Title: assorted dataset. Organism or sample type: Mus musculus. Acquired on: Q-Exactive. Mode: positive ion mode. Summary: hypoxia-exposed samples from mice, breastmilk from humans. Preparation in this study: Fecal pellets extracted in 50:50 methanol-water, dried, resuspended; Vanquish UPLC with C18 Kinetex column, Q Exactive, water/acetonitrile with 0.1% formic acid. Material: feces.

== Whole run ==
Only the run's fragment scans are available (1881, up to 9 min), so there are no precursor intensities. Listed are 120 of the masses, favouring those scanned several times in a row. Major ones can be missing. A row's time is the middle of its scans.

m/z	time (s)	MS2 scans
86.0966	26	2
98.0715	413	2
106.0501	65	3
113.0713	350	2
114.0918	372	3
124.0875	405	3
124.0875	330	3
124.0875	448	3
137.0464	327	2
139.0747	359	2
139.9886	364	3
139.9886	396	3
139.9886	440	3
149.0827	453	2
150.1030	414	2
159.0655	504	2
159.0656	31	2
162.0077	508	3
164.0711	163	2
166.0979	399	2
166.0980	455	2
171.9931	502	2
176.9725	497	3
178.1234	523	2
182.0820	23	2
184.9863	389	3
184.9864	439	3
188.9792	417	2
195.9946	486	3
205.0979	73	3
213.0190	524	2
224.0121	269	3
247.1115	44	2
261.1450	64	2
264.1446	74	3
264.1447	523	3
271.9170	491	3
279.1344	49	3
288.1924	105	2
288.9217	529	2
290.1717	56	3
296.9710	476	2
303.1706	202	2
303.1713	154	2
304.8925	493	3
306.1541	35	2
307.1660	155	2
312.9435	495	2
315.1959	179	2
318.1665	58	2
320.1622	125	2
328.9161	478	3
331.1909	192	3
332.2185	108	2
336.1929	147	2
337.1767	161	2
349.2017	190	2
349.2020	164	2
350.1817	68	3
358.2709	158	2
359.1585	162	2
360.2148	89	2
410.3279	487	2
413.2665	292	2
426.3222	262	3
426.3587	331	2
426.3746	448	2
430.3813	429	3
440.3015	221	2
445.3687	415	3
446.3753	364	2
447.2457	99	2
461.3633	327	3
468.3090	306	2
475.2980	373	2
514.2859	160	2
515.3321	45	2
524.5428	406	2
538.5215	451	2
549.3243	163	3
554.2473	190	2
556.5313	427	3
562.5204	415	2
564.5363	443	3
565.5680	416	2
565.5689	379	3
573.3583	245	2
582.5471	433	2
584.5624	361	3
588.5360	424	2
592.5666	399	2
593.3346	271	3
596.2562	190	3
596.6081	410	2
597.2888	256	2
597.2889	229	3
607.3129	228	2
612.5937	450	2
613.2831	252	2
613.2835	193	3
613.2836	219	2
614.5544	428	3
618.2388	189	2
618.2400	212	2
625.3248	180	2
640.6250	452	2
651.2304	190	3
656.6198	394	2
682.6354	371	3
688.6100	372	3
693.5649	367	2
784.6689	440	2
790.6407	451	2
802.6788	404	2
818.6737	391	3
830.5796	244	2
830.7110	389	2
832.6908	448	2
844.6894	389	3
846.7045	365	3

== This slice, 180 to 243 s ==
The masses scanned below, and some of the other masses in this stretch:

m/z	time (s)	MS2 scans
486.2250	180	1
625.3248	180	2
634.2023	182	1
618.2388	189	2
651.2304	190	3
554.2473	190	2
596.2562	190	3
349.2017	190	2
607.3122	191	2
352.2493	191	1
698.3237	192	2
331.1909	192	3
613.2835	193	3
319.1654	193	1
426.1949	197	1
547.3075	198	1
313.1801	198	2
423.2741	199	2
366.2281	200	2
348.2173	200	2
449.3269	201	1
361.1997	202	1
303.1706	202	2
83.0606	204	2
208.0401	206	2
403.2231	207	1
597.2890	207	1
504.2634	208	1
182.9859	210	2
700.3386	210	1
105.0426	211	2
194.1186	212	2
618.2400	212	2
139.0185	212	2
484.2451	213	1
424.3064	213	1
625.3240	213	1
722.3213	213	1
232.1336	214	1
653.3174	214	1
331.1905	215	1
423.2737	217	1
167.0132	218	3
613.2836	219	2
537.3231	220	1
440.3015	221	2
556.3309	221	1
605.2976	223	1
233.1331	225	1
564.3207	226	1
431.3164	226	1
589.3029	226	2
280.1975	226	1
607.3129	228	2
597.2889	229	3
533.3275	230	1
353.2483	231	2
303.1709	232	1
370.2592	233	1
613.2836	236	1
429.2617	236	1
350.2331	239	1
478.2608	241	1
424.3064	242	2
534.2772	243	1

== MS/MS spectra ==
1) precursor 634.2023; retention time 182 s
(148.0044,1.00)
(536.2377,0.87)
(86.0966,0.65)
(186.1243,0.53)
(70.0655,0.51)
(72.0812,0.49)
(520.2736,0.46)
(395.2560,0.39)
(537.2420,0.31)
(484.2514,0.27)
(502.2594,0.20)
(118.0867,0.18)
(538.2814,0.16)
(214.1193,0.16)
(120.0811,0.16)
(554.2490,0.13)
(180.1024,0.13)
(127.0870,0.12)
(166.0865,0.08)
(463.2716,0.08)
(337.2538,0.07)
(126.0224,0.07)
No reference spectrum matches. No confident formula. Fragments with one fitting formula: 127.0870 C6H11N2O+, 120.0811 C8H10N+, 118.0867 C5H12NO2+, 86.0966 C5H12N+, 72.0812 C4H10N+, 70.0655 C4H8N+. Often a marker: 120.0811 (phenylalanine immonium), 86.0966 (leucine or isoleucine immonium), 70.0655 (proline immonium); isomers are possible.

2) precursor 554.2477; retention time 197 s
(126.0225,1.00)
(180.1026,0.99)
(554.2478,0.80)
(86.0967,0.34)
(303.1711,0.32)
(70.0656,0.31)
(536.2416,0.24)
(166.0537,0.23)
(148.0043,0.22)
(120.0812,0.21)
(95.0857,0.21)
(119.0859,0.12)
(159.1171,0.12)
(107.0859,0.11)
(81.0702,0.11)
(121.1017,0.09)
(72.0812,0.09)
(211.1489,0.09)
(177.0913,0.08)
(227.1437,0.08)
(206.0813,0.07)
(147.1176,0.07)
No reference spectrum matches. No confident formula. Fragments with one fitting formula: 159.1171 C12H15+, 147.1176 C11H15+, 121.1017 C9H13+, 120.0812 C8H10N+, 119.0859 C9H11+, 107.0859 C8H11+, 95.0857 C7H11+, 86.0967 C5H12N+, 81.0702 C6H9+, 72.0812 C4H10N+, 70.0656 C4H8N+. Often a marker: 120.0812 (phenylalanine immonium), 86.0967 (leucine or isoleucine immonium), 70.0656 (proline immonium); isomers are possible.

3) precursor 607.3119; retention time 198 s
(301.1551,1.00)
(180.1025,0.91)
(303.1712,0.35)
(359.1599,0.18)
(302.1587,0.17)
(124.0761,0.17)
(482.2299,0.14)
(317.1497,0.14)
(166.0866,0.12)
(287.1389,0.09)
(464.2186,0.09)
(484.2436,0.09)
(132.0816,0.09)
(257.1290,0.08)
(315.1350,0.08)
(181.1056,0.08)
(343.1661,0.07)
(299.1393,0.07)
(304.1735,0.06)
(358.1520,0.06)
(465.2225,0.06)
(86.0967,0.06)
C33H43N4O7+; most likely C33H42N4O7 as [M+H]+. No structure assigned. Class: Tetrapyrroles and derivatives.
Annotated peaks: 86.0967 C5H12N+ | 124.0761 C7H10NO+ | 132.0816 C9H10N+ | 166.0866 C9H12NO2+ | 180.1025 C10H14NO2+ | 257.1290 C15H17N2O2+ | 287.1389 C16H19N2O3+ | 299.1393 C17H19N2O3+ | 301.1551 C17H21N2O3+ | 303.1712 C17H23N2O3+ | 315.1350 C17H19N2O4+ | 317.1497 C17H21N2O4+ | 343.1661 C19H23N2O4+ | 359.1599 C19H23N2O5+ | 464.2186 C26H30N3O5+ | 482.2299 C26H32N3O6+

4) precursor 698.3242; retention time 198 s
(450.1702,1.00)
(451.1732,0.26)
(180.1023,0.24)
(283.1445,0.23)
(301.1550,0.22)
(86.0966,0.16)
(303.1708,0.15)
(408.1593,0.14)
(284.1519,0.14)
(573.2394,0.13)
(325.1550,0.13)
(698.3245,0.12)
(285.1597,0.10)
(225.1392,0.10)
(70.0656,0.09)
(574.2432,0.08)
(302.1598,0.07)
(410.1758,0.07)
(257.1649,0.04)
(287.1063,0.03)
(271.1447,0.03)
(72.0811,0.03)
C35H48N5O8S+; most likely C35H47N5O8S as [M+H]+. No structure assigned. Class: Tetrapyrroles and derivatives.
Annotated peaks: 70.0656 C4H8N+ | 86.0966 C5H12N+ | 180.1023 C10H14NO2+ | 284.1519 C15H18N5O+ | 303.1708 C17H23N2O3+ | 408.1593 C19H26N3O5S+ | 450.1702 C21H28N3O6S+ | 573.2394 C28H37N4O7S+ | 574.2432 C33H36NO8+ | 698.3245 C35H48N5O8S+ precursor

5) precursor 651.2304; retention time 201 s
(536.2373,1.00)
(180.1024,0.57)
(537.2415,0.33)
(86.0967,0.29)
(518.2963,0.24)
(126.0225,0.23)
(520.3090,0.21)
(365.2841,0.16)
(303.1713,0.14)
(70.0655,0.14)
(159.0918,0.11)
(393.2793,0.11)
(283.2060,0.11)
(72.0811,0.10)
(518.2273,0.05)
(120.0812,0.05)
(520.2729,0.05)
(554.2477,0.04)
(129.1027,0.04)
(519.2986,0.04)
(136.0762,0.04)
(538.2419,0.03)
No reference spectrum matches. No confident formula. Fragments with one fitting formula: 159.0918 C10H11N2+, 86.0967 C5H12N+, 72.0811 C4H10N+, 70.0655 C4H8N+. Often a marker: 86.0967 (leucine or isoleucine immonium); isomers are possible.

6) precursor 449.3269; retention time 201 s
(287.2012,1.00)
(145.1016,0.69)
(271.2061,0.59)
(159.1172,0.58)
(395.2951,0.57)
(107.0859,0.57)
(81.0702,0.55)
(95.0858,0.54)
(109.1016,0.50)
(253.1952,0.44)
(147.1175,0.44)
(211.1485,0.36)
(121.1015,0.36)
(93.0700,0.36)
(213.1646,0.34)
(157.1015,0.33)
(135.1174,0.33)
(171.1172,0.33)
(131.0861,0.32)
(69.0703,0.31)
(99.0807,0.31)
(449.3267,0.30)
The ion is best explained as C27H45O5+.
Annotated peaks: 69.0703 C5H9+ | 81.0702 C6H9+ | 93.0700 C7H9+ | 95.0858 C7H11+ | 99.0807 C6H11O+ | 107.0859 C8H11+ | 109.1016 C8H13+ | 121.1015 C9H13+ | 131.0861 C10H11+ | 135.1174 C10H15+ | 145.1016 C11H13+ | 147.1175 C11H15+ | 157.1015 C12H13+ | 159.1172 C12H15+ | 171.1172 C13H15+ | 211.1485 C16H19+ | 213.1646 C16H21+ | 271.2061 C19H27O+ | 287.2012 C19H27O2+ | 395.2951 C27H39O2+ | 449.3267 C27H45O5+ precursor

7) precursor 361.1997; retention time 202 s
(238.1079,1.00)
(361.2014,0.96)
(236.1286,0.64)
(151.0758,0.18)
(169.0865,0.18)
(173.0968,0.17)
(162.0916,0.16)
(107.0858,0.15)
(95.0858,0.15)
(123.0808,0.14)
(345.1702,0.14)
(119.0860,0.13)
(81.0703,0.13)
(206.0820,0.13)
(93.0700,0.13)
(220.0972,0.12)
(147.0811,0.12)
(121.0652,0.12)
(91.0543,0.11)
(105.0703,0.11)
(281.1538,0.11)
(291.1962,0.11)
Composition C21H29O5+; not identified further.
Possible structures for C21H28O5 [M+H]+ (probability): CC12OCC3OC4=C5CC=C6CC(O)C(O)CC6(C)C5CCC4(CO1)C32 0.08 | CC1OC2C(=O)C3C(CC=C4CC(O)C(O)CC43C)C3C(=O)CC1C23C 0.05 | none of these 0.87
Annotated peaks: 81.0703 C6H9+ | 91.0543 C7H7+ | 93.0700 C7H9+ | 95.0858 C7H11+ | 105.0703 C8H9+ | 107.0858 C8H11+ | 119.0860 C9H11+ | 121.0652 C8H9O+ | 123.0808 C8H11O+ | 147.0811 C10H11O+ | 151.0758 C9H11O2+ | 169.0865 C9H13O3+ | 173.0968 C12H13O+ | 281.1538 C19H21O2+ | 291.1962 C18H27O3+ | 345.1702 C20H25O5+ | 361.2014 C21H29O5+ precursor

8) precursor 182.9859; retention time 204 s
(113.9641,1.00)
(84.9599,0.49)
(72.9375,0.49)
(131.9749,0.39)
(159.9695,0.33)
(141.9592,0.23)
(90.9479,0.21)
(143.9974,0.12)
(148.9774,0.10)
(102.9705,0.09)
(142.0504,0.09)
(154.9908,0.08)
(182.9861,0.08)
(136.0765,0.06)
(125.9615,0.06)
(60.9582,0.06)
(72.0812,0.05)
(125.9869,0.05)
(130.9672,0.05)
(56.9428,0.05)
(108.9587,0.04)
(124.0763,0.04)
Likely inorganic or metal-containing ion.

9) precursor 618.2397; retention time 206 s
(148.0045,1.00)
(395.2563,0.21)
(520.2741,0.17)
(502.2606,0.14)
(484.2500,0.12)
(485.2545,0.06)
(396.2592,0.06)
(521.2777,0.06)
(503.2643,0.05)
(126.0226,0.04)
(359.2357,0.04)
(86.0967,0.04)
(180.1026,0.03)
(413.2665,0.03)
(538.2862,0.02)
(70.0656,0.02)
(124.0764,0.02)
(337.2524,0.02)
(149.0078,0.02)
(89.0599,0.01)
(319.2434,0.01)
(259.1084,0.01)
[M+Na]+ of C26H45NO10S2; a weak lead is 3-Sulfocholyltaurine, CC(CCC(=O)NCCS(=O)(=O)O)C1CCC2C3C(O)CC4CC(OS(=O)(=O)O)CCC4(C)C3CC(O)C12C or something close to it.
Possible structures for C26H45NO10S2 [M+Na]+ (probability): 3-Sulfocholyltaurine, CC(CCC(=O)NCCS(=O)(=O)O)C1CCC2C3C(O)CC4CC(OS(=O)(=O)O)CCC4(C)C3CC(O)C12C 0.14 | CC(CCC(=O)NCCS(=O)(=O)O)C1CCC2C3C(OS(=O)(=O)O)CC4CC(O)CCC4(C)C3CC(O)C12C 0.09 | CC(CCC(=O)NCCS(=O)(=O)O)C1CCC2C3C(OS(=O)(=O)O)C(O)C4CC(O)CCC4(C)C3CCC12C 0.07 | none of these 0.70
Annotated peaks: 126.0226 C2H8NO3S+ | 148.0045 C2H7NNaO3S+ | 485.2545 C23H42NaO7S+ | 520.2741 C26H43NNaO6S+

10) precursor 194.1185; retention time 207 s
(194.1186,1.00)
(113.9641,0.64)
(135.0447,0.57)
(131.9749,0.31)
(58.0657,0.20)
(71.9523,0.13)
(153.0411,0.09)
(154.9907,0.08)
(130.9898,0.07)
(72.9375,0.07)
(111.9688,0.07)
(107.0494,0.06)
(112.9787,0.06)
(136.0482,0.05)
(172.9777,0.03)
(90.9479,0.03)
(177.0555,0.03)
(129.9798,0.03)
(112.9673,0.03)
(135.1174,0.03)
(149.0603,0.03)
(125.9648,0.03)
Ion formula probably C11H16NO2+.

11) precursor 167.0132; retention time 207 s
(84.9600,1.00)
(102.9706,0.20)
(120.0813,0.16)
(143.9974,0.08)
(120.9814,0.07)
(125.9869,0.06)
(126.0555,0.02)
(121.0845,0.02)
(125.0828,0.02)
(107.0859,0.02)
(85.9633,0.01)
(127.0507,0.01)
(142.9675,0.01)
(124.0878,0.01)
Likely calcium adduct ion: CaC5H7N2O2+.

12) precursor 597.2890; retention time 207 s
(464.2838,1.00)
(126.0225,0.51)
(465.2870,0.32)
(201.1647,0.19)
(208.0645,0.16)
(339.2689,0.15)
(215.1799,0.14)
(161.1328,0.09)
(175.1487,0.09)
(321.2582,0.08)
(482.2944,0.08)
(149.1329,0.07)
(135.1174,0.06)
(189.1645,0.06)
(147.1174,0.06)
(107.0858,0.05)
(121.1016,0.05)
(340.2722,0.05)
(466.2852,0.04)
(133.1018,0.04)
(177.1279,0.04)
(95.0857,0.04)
Composition C26H49N2O9S2+; not identified further.

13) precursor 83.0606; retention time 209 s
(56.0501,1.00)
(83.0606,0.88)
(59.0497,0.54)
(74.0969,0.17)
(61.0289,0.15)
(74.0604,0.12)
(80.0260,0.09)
Tentatively Fomepizole, Cc1cn[nH]c1 (C4H6N2, [M+H]+). Class: Azoles.
Possible structures for C4H6N2 [M+H]+ (probability): Fomepizole, Cc1cn[nH]c1 0.61 | 4-methylimidazole, Cc1cnc[nH]1 0.06 | none of these 0.33
Annotated peaks: 56.0501 C3H6N+ | 83.0606 C4H7N2+ precursor

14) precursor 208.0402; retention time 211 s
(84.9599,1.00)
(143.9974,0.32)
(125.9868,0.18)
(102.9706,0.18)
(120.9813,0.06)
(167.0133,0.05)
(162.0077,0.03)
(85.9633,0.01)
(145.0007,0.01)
Likely calcium adduct ion: CaC7H10N3O2+.

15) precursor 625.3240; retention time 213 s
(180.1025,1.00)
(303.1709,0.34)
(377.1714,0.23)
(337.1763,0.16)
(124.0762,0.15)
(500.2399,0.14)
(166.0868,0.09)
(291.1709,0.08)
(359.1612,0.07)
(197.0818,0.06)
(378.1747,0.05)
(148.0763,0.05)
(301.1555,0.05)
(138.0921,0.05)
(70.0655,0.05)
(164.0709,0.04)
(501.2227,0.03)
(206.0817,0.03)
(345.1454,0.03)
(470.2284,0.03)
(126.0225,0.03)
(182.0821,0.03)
C33H45N4O8+; most likely C33H44N4O8 as [M+H]+. No structure assigned.
Annotated peaks: 70.0655 C4H8N+ | 124.0762 C7H10NO+ | 138.0921 C8H12NO+ | 148.0763 C9H10NO+ | 164.0709 C9H10NO2+ | 166.0868 C9H12NO2+ | 180.1025 C10H14NO2+ | 291.1709 C16H23N2O3+ | 301.1555 C17H21N2O3+ | 303.1709 C17H23N2O3+ | 337.1763 C17H25N2O5+ | 359.1612 C19H23N2O5+ | 377.1714 C19H25N2O6+ | 500.2399 C26H34N3O7+

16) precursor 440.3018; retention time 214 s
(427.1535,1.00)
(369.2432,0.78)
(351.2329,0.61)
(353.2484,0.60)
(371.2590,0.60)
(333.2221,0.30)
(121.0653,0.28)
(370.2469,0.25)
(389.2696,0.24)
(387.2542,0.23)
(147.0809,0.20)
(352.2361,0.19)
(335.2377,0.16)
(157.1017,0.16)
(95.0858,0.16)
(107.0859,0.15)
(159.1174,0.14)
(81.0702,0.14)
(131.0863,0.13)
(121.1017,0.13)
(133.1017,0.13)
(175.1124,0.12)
C24H42NO6+; most likely C24H38O6 as [M+NH4]+. No structure assigned. Class: Steroids and steroid derivatives. This scan alone may not settle the call.
Annotated peaks: 81.0702 C6H9+ | 95.0858 C7H11+ | 107.0859 C8H11+ | 121.0653 C8H9O+ | 121.1017 C9H13+ | 131.0863 C10H11+ | 133.1017 C10H13+ | 147.0809 C10H11O+ | 157.1017 C12H13+ | 159.1174 C12H15+ | 175.1124 C12H15O+ | 351.2329 C24H31O2+ | 369.2432 C24H33O3+ | 387.2542 C24H35O4+

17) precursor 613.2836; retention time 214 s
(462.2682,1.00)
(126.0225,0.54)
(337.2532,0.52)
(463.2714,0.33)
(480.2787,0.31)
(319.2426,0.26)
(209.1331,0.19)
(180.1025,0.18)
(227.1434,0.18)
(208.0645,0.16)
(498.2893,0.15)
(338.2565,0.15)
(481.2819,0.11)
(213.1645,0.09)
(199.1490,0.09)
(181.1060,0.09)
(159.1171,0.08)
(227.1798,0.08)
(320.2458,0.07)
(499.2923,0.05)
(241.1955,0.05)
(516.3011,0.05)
Composition C26H49N2O10S2+; not identified further. Class: Steroids and steroid derivatives.
Annotated peaks: 126.0225 C2H8NO3S+ | 159.1171 C12H15+ | 180.1025 C10H14NO2+ | 199.1490 C15H19+ | 208.0645 C7H14NO4S+ | 213.1645 C16H21+ | 227.1434 C16H19O+ | 227.1798 C17H23+ | 241.1955 C18H25+ | 516.3011 C26H46NO7S+

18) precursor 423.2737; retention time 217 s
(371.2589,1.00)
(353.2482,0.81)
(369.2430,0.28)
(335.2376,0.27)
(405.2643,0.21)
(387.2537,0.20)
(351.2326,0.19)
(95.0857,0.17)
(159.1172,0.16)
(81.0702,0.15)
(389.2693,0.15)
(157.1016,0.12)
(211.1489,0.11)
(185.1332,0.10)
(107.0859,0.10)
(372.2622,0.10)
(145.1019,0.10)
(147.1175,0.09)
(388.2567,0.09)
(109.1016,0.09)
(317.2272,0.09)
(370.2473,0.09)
Appears at about the same time as scan 16, and together they fit one molecule, C24H38O6, as [M+NH4]+ there and [M+H]+ here. That would make the ion C24H39O6+.
Annotated peaks: 81.0702 C6H9+ | 95.0857 C7H11+ | 107.0859 C8H11+ | 145.1019 C11H13+ | 147.1175 C11H15+ | 157.1016 C12H13+ | 159.1172 C12H15+ | 185.1332 C14H17+ | 211.1489 C16H19+ | 369.2430 C24H33O3+ | 387.2537 C24H35O4+ | 405.2643 C24H37O5+

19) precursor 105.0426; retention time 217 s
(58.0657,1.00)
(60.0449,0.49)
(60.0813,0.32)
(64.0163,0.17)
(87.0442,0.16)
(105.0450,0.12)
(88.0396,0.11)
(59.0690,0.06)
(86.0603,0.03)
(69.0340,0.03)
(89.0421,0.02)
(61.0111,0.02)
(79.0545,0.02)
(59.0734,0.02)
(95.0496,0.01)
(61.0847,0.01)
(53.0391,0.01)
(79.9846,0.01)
Composition C4H6N2Na+; not identified further. This ion alone may not settle the call.

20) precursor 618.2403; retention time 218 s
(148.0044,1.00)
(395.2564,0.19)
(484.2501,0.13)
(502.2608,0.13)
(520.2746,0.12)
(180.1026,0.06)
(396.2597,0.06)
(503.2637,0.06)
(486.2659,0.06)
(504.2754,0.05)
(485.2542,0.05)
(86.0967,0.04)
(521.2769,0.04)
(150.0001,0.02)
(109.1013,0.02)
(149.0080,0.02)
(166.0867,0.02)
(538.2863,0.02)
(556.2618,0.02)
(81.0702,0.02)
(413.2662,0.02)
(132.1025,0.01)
[M+Na]+ of C26H45NO10S2; a weak lead is 3-Sulfocholyltaurine, CC(CCC(=O)NCCS(=O)(=O)O)C1CCC2C3C(O)CC4CC(OS(=O)(=O)O)CCC4(C)C3CC(O)C12C or something close to it. Class: Steroids and steroid derivatives.
Possible structures for C26H45NO10S2 [M+Na]+ (probability): 3-Sulfocholyltaurine, CC(CCC(=O)NCCS(=O)(=O)O)C1CCC2C3C(O)CC4CC(OS(=O)(=O)O)CCC4(C)C3CC(O)C12C 0.14 | CC(CCC(=O)NCCS(=O)(=O)O)C1CCC2C3C(OS(=O)(=O)O)CC4CC(O)CCC4(C)C3CC(O)C12C 0.09 | CC(CCC(=O)NCCS(=O)(=O)O)C1CCC2C3C(OS(=O)(=O)O)C(O)C4CC(O)CCC4(C)C3CCC12C 0.07 | none of these 0.70
Annotated peaks: 86.0967 C5H12N+ | 148.0044 C2H7NNaO3S+ | 180.1026 C10H14NO2+ | 484.2501 C25H40O7S+• | 502.2608 C25H42O8S+•

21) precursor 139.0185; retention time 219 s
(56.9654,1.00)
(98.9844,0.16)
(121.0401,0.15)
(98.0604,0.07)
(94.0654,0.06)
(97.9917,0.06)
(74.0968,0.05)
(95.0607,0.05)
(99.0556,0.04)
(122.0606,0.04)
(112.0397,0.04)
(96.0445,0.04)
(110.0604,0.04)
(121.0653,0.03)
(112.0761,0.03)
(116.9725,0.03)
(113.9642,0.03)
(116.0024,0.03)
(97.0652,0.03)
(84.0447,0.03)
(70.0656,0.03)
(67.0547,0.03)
Likely inorganic or metal-containing ion. This scan alone may not settle the call.

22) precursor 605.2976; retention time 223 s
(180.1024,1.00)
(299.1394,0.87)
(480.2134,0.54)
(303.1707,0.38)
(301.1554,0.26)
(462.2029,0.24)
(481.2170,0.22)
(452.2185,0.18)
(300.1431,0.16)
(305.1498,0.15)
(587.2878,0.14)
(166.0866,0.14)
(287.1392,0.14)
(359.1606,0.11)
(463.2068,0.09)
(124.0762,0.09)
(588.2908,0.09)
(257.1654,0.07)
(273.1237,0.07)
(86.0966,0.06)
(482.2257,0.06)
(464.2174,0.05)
C33H41N4O7+; most likely C33H40N4O7 as [M+H]+. No structure assigned. Class: Tetrapyrroles and derivatives.
Annotated peaks: 86.0966 C5H12N+ | 124.0762 C7H10NO+ | 166.0866 C9H12NO2+ | 180.1024 C10H14NO2+ | 257.1654 C16H21N2O+ | 273.1237 C15H17N2O3+ | 287.1392 C16H19N2O3+ | 299.1394 C17H19N2O3+ | 301.1554 C17H21N2O3+ | 303.1707 C17H23N2O3+ | 305.1498 C16H21N2O4+ | 359.1606 C19H23N2O5+ | 452.2185 C25H30N3O5+ | 462.2029 C26H28N3O5+ | 480.2134 C26H30N3O6+ | 587.2878 C33H39N4O6+

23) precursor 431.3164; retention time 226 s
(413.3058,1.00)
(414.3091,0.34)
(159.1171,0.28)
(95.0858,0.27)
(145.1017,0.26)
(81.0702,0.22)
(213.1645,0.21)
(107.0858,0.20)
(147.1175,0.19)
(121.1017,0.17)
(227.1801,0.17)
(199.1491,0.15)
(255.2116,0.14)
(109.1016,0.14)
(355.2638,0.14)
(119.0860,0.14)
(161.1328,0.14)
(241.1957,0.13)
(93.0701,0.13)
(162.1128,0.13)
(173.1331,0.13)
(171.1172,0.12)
CC(CCCC(CO)C(=O)O)C1CCC2C3C(O)CC4CC(O)CCC4(C)C3CC(O)C12C or a close isomer (C27H46O6, [M+H-2H2O]+). Class: Steroids and steroid derivatives.
Possible structures for C27H46O6 [M+H-2H2O]+ (probability): CC(CCCC(CO)C(=O)O)C1CCC2C3C(O)CC4CC(O)CCC4(C)C3CC(O)C12C 0.32 | CC(CCC(O)C(C)C(=O)O)C1CCC2C3C(O)CC4CC(O)CCC4(C)C3CC(O)C12C 0.07 | CC(CC(O)CC(C)C1CCC2C3C(O)CC4CC(O)CCC4(C)C3CC(O)C12C)C(=O)O 0.04 | none of these 0.57
Annotated peaks: 81.0702 C6H9+ | 93.0701 C7H9+ | 95.0858 C7H11+ | 107.0858 C8H11+ | 109.1016 C8H13+ | 119.0860 C9H11+ | 121.1017 C9H13+ | 145.1017 C11H13+ | 147.1175 C11H15+ | 159.1171 C12H15+ | 161.1328 C12H17+ | 171.1172 C13H15+ | 173.1331 C13H17+ | 199.1491 C15H19+ | 213.1645 C16H21+ | 227.1801 C17H23+ | 241.1957 C18H25+ | 255.2116 C19H27+ | 355.2638 C24H35O2+ | 413.3058 C27H41O3+

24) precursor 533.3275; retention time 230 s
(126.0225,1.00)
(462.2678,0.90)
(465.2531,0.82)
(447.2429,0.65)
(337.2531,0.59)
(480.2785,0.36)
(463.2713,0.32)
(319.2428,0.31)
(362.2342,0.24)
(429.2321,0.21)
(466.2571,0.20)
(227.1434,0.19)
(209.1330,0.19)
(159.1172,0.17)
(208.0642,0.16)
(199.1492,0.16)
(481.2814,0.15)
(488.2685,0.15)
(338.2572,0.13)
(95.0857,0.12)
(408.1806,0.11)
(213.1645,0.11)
Taurocholic acid, CC(CCC(=O)NCCS(=O)(=O)O)C1CCC2C3C(O)CC4CC(O)CCC4(C)C3CC(O)C12C or a close isomer (C26H45NO7S, [M+NH4]+). Class: Steroids and steroid derivatives.
Annotated peaks: 95.0857 C7H11+ | 126.0225 C2H8NO3S+ | 159.1172 C12H15+ | 199.1492 C15H19+ | 208.0642 C7H14NO4S+ | 213.1645 C16H21+ | 227.1434 C16H19O+ | 429.2321 C22H37O6S+ | 447.2429 C22H39O7S+ | 462.2678 C26H40NO4S+ | 480.2785 C26H42NO5S+ | 488.2685 C24H42NO7S+

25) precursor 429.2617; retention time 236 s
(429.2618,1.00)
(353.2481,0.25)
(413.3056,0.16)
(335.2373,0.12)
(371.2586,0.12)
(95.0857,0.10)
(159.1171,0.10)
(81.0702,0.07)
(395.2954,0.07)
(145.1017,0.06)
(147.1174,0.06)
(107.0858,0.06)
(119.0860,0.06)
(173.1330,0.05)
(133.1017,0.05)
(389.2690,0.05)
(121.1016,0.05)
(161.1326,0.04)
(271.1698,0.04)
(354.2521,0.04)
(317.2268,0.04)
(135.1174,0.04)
C24H38NaO5+; most likely C24H38O5 as [M+Na]+. No structure assigned. Class: Steroids and steroid derivatives.
Possible structures for C24H38O5 [M+Na]+ (probability): 3alpha,6beta,7beta-Trihydroxy-5beta-chol-22-en-24-oic Acid, CC(C=CC(=O)O)C1CCC2C3C(O)C(O)C4CC(O)CCC4(C)C3CCC12C 0.09 | 7-Ketodeoxycholic acid, CC(CCC(=O)O)C1CCC2C3C(=O)CC4CC(O)CCC4(C)C3CC(O)C12C 0.09 | none of these 0.82
Annotated peaks: 81.0702 C6H9+ | 95.0857 C7H11+ | 107.0858 C8H11+ | 119.0860 C9H11+ | 121.1016 C9H13+ | 133.1017 C10H13+ | 135.1174 C10H15+ | 145.1017 C11H13+ | 147.1174 C11H15+ | 159.1171 C12H15+ | 161.1326 C12H17+ | 173.1330 C13H17+ | 271.1698 C18H23O2+ | 335.2373 C24H31O+ | 353.2481 C24H33O2+ | 371.2586 C24H35O3+ | 429.2618 C24H38NaO5+ precursor

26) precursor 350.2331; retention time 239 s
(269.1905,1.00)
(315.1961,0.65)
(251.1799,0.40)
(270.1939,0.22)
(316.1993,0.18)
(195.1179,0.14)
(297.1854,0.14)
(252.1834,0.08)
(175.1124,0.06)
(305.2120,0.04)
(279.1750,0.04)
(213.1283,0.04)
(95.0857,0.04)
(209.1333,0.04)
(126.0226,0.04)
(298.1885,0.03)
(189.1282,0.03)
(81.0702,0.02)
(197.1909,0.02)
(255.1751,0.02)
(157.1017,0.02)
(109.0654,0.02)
Composition C20H32NO4+; not identified further.
Annotated peaks: 175.1124 C12H15O+ | 251.1799 C19H23+ | 269.1905 C19H25O+ | 279.1750 C20H23O+ | 297.1854 C20H25O2+ | 305.2120 C19H29O3+ | 315.1961 C20H27O3+

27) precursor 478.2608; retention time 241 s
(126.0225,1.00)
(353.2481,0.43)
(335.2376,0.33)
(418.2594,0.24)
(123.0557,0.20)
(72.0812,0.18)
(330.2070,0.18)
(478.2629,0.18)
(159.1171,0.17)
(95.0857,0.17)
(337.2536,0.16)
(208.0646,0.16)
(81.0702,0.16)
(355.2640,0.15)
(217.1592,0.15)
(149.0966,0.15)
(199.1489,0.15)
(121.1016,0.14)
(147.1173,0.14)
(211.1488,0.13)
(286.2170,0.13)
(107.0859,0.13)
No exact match. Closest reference: taurohyocholic acid, CC(CCC(=O)NCCS(=O)(=O)O)C1CCC2C3C(O)C(O)C4CC(O)CCC4(C)C3CCC12C ([M+H-2H2O]+ 480.2778), shifted by -2.0157 (-H2). That gives C26H40NO5S+. The scaffold is a hypothesis.
Annotated peaks: 81.0702 C6H9+ | 95.0857 C7H11+ | 107.0859 C8H11+ | 121.1016 C9H13+ | 126.0225 C2H8NO3S+ | 147.1173 C11H15+ | 159.1171 C12H15+ | 199.1489 C15H19+ | 208.0646 C7H14NO4S+ | 211.1488 C16H19+ | 335.2376 C24H31O+ | 337.2536 C24H33O+ | 353.2481 C24H33O2+ | 355.2640 C24H35O2+ | 478.2629 C26H40NO5S+ precursor

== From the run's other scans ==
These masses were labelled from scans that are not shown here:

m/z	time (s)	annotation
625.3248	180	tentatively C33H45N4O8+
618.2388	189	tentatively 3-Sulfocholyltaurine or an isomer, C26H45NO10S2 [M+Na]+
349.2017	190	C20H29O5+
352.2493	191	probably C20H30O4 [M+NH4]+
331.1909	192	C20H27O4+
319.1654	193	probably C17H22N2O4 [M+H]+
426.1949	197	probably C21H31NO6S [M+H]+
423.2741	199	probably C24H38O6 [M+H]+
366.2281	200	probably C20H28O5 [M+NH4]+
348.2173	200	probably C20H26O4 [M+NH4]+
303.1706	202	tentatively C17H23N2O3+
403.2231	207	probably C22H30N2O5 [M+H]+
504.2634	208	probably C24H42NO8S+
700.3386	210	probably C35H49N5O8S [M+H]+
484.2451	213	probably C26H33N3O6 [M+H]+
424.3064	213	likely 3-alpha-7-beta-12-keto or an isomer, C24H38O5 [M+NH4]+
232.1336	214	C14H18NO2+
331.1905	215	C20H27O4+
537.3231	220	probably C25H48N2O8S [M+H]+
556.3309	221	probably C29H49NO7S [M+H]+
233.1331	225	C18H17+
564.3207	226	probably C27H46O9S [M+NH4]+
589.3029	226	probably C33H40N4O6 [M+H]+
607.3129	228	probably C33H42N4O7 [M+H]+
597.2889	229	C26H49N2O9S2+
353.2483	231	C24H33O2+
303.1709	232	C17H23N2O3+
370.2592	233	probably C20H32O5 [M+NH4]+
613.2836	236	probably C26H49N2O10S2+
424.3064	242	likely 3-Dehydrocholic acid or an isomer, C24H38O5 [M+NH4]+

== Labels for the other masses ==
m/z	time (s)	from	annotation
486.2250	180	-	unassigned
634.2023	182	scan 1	unassigned
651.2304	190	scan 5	unassigned
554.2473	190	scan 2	unassigned
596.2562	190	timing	probably [M+H]+ of the molecule that gives 618.2388 (tentatively 3-Sulfocholyltaurine or an isomer)
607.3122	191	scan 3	probably C33H42N4O7 [M+H]+
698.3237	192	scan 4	probably C35H47N5O8S [M+H]+
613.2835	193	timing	probably [M+NH4]+ of the molecule that gives 618.2388 (tentatively 3-Sulfocholyltaurine or an isomer)
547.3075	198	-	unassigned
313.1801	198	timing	probably [M+H-2H2O]+ of the molecule that gives 366.2281 (C20H28O5)
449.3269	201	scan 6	C27H45O5+
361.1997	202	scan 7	C21H29O5+
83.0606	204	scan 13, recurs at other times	tentatively Fomepizole, C4H6N2 [M+H]+ (perhaps background, or a peak's tail)
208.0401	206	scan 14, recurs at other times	probably a calcium adduct ion (perhaps background, or a peak's tail)
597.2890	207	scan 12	probably C26H49N2O9S2+
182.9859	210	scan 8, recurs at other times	probably an inorganic or metal-containing ion (perhaps background, or a peak's tail)
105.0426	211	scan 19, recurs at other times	probably C4H6N2Na+ (perhaps background, or a peak's tail)
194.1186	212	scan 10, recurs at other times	tentatively C11H16NO2+ (perhaps background, or a peak's tail)
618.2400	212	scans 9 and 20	tentatively 3-Sulfocholyltaurine or an isomer, C26H45NO10S2 [M+Na]+
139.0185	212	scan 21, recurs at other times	probably an inorganic or metal-containing ion (perhaps background, or a peak's tail)
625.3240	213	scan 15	probably C33H44N4O8 [M+H]+
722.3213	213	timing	probably [M+Na]+ of the molecule that gives 700.3386 (C35H49N5O8S)
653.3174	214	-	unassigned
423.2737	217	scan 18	probably C24H38O6 [M+H]+
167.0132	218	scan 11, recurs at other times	probably a calcium adduct ion (perhaps background, or a peak's tail)
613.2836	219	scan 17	C26H49N2O10S2+
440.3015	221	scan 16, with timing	probably [M+NH4]+ of the molecule that gives 423.2737 (C24H38O6)
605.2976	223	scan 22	probably C33H40N4O7 [M+H]+
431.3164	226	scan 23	CC(CCCC(CO)C(=O)O)C1CCC2C3C(O)CC4CC(O)CCC4(C)C3CC(O)C12C or an isomer, C27H46O6 [M+H-2H2O]+
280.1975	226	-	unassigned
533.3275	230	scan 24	Taurocholic acid or an isomer, C26H45NO7S [M+NH4]+
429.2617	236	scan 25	probably C24H38O5 [M+Na]+
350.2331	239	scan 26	C20H32NO4+
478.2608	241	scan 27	C26H40NO5S+
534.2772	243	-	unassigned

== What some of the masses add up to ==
- At 189 s, 3 masses probably come from one molecule, tentatively 3-Sulfocholyltaurine or an isomer (C26H45NO10S2): 618.2388 [M+Na]+, 596.2562 [M+H]+ and 613.2835 [M+NH4]+.
- At 200 s, 2 masses probably come from one molecule, C20H28O5: 366.2281 [M+NH4]+ and 313.1801 [M+H-2H2O]+.
- At 210 s, 2 masses probably come from one molecule, C35H49N5O8S: 700.3386 [M+H]+ and 722.3213 [M+Na]+.
- At 217 s, 2 masses probably come from one molecule, C24H38O6: 423.2737 [M+H]+ and 440.3015 [M+NH4]+.